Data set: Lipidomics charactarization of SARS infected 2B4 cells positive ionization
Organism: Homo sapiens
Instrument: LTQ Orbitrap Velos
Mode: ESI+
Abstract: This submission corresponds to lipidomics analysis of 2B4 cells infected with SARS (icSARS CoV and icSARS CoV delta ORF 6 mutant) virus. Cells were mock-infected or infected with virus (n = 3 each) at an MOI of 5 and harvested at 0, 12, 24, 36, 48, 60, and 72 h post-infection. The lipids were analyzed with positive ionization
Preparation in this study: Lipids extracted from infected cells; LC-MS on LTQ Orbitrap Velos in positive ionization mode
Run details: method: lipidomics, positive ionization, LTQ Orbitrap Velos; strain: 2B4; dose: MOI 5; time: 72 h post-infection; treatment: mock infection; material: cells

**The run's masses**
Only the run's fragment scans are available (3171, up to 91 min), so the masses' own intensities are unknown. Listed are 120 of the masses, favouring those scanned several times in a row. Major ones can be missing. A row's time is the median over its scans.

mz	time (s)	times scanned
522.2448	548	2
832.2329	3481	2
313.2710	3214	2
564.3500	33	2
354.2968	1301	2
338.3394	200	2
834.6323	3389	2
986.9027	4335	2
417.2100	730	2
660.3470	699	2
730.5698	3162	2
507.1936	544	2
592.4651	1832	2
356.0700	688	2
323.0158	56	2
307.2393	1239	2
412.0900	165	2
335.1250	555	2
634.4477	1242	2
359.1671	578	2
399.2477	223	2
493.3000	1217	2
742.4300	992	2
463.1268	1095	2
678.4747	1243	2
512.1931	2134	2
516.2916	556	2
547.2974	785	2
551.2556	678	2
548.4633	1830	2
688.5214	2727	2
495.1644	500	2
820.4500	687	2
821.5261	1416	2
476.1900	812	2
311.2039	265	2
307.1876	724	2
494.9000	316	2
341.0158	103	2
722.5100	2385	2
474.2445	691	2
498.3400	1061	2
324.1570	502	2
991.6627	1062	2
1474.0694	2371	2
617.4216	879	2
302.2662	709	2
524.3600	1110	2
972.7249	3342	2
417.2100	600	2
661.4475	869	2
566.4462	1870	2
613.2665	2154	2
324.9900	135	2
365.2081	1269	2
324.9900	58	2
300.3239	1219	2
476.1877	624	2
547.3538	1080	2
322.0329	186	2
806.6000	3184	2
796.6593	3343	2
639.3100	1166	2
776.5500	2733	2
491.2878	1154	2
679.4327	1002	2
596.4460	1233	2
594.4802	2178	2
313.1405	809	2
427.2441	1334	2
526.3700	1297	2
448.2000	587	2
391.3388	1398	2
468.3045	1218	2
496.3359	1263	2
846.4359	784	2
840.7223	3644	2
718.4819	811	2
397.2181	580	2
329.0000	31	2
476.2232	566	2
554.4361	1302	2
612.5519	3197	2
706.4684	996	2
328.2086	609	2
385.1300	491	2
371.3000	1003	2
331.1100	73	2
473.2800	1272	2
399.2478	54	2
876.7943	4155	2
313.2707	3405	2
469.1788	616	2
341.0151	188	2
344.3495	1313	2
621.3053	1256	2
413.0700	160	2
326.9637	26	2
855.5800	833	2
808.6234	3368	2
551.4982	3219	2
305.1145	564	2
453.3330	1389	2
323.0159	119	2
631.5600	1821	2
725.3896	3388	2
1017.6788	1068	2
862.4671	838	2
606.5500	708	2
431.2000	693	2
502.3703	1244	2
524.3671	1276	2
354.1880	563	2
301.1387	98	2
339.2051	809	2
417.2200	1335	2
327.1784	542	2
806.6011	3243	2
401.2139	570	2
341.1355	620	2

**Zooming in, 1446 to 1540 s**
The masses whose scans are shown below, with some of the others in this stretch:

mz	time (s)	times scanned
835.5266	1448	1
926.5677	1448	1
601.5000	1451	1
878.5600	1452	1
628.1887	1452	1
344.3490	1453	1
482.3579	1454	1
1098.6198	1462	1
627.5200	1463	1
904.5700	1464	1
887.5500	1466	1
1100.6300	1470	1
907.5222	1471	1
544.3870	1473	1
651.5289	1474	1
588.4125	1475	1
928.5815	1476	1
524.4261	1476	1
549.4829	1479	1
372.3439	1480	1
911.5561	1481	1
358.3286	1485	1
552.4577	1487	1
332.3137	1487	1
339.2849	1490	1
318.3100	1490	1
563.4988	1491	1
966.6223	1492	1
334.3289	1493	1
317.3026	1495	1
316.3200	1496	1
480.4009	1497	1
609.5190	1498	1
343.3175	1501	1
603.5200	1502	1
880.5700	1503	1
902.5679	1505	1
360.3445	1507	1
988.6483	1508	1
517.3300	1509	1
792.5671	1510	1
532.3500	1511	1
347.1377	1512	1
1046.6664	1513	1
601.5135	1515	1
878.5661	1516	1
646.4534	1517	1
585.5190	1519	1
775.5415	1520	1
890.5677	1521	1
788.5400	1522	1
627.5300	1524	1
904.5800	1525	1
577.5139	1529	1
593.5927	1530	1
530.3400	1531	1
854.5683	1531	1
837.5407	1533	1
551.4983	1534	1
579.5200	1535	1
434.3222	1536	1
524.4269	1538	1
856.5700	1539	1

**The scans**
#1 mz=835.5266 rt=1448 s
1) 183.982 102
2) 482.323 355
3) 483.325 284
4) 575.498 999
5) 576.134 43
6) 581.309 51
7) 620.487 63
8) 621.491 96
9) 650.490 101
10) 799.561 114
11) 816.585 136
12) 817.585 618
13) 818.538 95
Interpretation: Ion C43H80O13P+, likely [M+H]+ of C43H79O13P; structure open.

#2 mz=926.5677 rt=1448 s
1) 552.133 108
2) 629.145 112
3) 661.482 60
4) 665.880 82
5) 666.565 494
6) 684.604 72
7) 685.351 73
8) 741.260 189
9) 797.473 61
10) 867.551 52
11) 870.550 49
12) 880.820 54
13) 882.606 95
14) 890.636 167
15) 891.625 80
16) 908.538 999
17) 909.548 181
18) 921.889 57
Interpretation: Tentatively the lipid PI 40:7 (C49H81O13P, [M+NH4]+). A better scan would help confirm this. (p = 0.69).
Peak assignments: 661.482 = C36H69O10+; 684.604 = C48H78NO+; 908.538 = C49H81O13P+•

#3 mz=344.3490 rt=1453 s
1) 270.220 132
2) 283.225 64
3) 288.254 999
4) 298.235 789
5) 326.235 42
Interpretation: Tentative composition C21H46NO2+. A better scan would help confirm this. Much of the strong signal is not assigned to this ion.

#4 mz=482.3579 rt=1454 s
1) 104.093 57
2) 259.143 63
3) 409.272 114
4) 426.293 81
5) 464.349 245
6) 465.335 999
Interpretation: Mass differences fit H2O to 464.349. Candidate ion formulas, none certain: C31H48NO3+ 0.92. Assuming C31H48NO3+: assigned ions: 465.335 C31H45O3+, 464.349 C31H46NO2+, 409.272 C27H37O3+.

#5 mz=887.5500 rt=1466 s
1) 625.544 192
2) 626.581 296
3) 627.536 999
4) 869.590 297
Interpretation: Tentative composition C47H82O13P+. What was isolated is the M+2 isotope of that ion.

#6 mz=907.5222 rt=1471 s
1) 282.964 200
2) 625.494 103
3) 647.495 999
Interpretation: Ion C47H81NaO13P+, likely [M+Na]+ of C47H81O13P; structure open. A better scan would help confirm this. (p = 0.74).
Peak assignments: 625.494 = C44H65O2+

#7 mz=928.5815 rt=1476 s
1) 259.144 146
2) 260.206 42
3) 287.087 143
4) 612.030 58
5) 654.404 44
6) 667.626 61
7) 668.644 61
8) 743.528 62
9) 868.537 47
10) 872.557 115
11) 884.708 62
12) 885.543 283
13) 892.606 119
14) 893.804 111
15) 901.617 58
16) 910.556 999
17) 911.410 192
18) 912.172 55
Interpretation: Tentative composition C49H87NO13P+. A better scan would help confirm this.

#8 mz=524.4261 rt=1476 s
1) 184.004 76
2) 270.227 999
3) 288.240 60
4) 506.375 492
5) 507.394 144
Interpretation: Tentative composition C31H58NO5+. A better scan would help confirm this. Much of the strong signal is not assigned to this ion.

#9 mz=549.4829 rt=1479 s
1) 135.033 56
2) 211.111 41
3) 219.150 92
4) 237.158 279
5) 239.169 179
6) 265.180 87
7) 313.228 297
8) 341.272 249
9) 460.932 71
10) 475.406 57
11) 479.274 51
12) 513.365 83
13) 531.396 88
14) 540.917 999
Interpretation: Ion formula C35H65O4+; adduct and structure open. A better scan would help confirm this. Much of the strong signal is not assigned to this ion.

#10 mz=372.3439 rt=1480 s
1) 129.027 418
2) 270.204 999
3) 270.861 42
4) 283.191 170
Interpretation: Tentative composition C22H46NO3+. A better scan would help confirm this. Much of the strong signal is not assigned to this ion.

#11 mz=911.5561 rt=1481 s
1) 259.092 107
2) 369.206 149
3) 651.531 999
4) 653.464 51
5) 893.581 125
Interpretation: Likely the lipid PI 40:6 (C49H83O13P, [M+H]+). (p = 0.80).
Peak assignments: 259.092 = C8H20O7P+; 651.531 = C43H71O4+; 653.464 = C41H66O4P+

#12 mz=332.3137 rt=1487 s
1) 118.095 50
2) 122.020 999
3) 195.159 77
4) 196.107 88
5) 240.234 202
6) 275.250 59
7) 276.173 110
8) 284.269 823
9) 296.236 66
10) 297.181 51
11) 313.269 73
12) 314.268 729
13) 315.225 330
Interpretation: Tentative composition C19H42NO3+. A better scan would help confirm this.

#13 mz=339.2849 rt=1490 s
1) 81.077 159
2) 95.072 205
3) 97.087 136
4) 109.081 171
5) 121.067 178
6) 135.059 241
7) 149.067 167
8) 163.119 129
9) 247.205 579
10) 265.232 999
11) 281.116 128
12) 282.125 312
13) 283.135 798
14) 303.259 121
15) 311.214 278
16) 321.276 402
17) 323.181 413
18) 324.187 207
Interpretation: Tentative composition C21H39O3+. A better scan would help confirm this. Much of the strong signal is not assigned to this ion.

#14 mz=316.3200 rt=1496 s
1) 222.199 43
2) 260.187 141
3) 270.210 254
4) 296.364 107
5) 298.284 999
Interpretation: Tentative composition C19H42NO2+. A better scan would help confirm this. (p = 0.55)

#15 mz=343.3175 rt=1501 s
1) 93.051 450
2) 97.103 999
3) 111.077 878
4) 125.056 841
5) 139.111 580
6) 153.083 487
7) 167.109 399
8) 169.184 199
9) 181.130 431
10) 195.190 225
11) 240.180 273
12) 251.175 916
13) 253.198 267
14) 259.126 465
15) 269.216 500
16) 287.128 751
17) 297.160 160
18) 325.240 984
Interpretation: Tentative composition C21H43O3+. Much of the strong signal is not assigned to this ion.

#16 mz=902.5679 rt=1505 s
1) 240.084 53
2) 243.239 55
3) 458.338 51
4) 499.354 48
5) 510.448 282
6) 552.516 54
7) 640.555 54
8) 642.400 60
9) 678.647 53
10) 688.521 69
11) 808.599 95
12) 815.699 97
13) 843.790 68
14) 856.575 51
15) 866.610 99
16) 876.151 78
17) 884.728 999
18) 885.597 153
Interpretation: Tentative composition C47H85NO13P+. Much of the strong signal is not assigned to this ion.

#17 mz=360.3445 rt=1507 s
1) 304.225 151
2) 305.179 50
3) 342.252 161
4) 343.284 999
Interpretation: Tentative composition C21H46NO3+. Much of the strong signal is not assigned to this ion.

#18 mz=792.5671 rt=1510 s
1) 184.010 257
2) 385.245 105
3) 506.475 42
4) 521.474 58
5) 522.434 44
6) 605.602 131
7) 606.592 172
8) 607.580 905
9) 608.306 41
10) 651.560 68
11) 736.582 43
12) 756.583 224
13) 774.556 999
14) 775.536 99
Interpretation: Ion C42H83NO10P+, likely [M+H]+ of C42H82NO10P; structure open. (p = 0.73). Class: Glycerophospholipids. A better scan would help confirm this.
Peak assignments: 522.434 = C28H60NO7+; 736.582 = C40H83NO8P+; 774.556 = C42H81NO9P+

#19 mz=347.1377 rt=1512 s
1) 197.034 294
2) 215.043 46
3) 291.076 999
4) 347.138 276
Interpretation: Mass differences fit C4H8 to 291.076. Candidate ion formulas, none certain: C19H24O4P+ 0.57; C18H20FN2O4+ 0.11. The first would be C19H23O4P as [M+H]+. Assuming C19H24O4P+: fragment formulas: 291.076 C15H16O4P+, 197.034 C9H10O3P+.

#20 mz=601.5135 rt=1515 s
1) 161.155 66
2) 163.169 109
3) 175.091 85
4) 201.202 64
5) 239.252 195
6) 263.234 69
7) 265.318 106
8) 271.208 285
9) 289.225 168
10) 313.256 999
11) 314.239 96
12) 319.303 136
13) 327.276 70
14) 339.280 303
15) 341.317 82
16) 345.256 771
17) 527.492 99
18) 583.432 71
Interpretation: Tentative composition C39H69O4+.

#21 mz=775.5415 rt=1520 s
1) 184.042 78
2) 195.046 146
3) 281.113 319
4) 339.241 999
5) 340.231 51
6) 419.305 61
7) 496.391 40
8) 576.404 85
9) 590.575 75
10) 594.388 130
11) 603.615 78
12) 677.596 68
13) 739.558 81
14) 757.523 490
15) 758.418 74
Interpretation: Ion C42H80O10P+, likely [M+H]+ of C42H79O10P; structure open. (p = 0.79). Class: Glycerophospholipids. A better scan would help confirm this.
Peak assignments: 281.113 = C11H22O6P+

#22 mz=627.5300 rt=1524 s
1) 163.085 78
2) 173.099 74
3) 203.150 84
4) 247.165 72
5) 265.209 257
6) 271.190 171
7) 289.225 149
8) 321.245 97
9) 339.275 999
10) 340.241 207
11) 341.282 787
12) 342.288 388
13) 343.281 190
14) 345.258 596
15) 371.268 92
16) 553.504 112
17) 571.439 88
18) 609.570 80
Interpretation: Ion formula C41H71O4+; adduct and structure open. A better scan would help confirm this.

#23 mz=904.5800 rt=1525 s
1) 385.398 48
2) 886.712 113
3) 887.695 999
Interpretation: Tentative composition C47H87NO13P+. A better scan would help confirm this. Much of the strong signal is not assigned to this ion.

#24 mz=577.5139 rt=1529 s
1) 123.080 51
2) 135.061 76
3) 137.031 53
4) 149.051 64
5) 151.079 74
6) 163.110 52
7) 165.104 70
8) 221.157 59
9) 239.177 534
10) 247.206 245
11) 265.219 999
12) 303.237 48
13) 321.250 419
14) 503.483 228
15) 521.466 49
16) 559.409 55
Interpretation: Ion formula C37H69O4+; adduct and structure open. A better scan would help confirm this.

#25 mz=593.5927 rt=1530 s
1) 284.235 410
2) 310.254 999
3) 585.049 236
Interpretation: Ion formula C38H77N2O2+; adduct and structure open. A better scan would help confirm this.

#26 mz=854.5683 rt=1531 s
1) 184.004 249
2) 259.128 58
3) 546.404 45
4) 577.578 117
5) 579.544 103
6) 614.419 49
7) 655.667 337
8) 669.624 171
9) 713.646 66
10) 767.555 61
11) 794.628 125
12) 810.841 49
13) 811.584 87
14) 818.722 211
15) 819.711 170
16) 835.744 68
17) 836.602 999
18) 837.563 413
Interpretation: Tentative composition C43H85NO13P+. A better scan would help confirm this. Much of the strong signal is not assigned to this ion.

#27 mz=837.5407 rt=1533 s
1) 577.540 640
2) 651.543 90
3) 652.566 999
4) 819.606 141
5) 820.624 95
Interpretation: Tentative composition C43H82O13P+. Another ion of the same compound would help confirm this.

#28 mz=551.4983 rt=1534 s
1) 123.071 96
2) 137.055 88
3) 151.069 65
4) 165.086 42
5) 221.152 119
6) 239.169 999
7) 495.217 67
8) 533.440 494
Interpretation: Ion formula C35H67O4+; adduct and structure open. A better scan would help confirm this.

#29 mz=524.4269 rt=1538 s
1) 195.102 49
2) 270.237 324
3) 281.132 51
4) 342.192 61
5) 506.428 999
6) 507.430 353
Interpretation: Ion formula C31H58NO5+; adduct and structure open. A better scan would help confirm this.

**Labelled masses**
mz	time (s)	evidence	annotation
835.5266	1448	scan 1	probably C43H79O13P [M+H]+
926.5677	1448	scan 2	tentatively PI 40:7, C49H81O13P [M+NH4]+
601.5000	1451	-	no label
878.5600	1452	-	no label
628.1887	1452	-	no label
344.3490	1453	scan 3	tentatively C21H46NO2+ (the spectrum may be mixed)
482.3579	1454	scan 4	no label
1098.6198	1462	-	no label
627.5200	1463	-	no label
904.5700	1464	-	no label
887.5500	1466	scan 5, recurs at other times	perhaps an isotope peak of C47H82O13P+ (perhaps background, or a peak's tail)
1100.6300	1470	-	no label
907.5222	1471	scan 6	probably C47H81O13P [M+Na]+
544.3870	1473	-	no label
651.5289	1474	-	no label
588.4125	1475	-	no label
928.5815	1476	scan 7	tentatively C49H87NO13P+
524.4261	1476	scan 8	tentatively C31H58NO5+ (the spectrum may be mixed)
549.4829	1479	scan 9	probably C35H65O4+ (the spectrum may be mixed)
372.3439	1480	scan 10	tentatively C22H46NO3+ (the spectrum may be mixed)
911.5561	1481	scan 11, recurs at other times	likely PI 40:6, C49H83O13P [M+H]+ (perhaps background, or a peak's tail)
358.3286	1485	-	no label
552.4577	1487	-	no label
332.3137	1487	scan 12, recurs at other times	tentatively C19H42NO3+ (perhaps background, or a peak's tail)
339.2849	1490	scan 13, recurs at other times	tentatively C21H39O3+ (the spectrum may be mixed) (perhaps background, or a peak's tail)
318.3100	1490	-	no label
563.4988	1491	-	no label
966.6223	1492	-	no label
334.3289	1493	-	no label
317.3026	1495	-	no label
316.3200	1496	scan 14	tentatively C19H42NO2+
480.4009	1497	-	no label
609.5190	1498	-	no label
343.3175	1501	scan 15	tentatively C21H43O3+ (the spectrum may be mixed)
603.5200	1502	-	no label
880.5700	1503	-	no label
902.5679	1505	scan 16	tentatively C47H85NO13P+ (the spectrum may be mixed)
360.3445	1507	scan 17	tentatively C21H46NO3+ (the spectrum may be mixed)
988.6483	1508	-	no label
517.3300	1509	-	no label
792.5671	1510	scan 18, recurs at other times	probably C42H82NO10P [M+H]+ (perhaps background, or a peak's tail)
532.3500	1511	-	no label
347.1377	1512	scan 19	no label
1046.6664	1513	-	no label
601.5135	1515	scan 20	tentatively C39H69O4+
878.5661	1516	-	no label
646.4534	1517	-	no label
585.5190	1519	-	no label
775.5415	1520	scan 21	probably C42H79O10P [M+H]+
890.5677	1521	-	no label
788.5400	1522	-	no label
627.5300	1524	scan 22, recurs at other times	probably C41H71O4+ (perhaps background, or a peak's tail)
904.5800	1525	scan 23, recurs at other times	tentatively C47H87NO13P+ (the spectrum may be mixed) (perhaps background, or a peak's tail)
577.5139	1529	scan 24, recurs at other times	probably C37H69O4+ (perhaps background, or a peak's tail)
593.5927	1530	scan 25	probably C38H77N2O2+
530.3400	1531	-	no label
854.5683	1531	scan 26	tentatively C43H85NO13P+ (the spectrum may be mixed)
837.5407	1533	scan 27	tentatively C43H82O13P+
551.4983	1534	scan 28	probably C35H67O4+
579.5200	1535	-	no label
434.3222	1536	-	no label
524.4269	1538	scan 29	probably C31H58NO5+
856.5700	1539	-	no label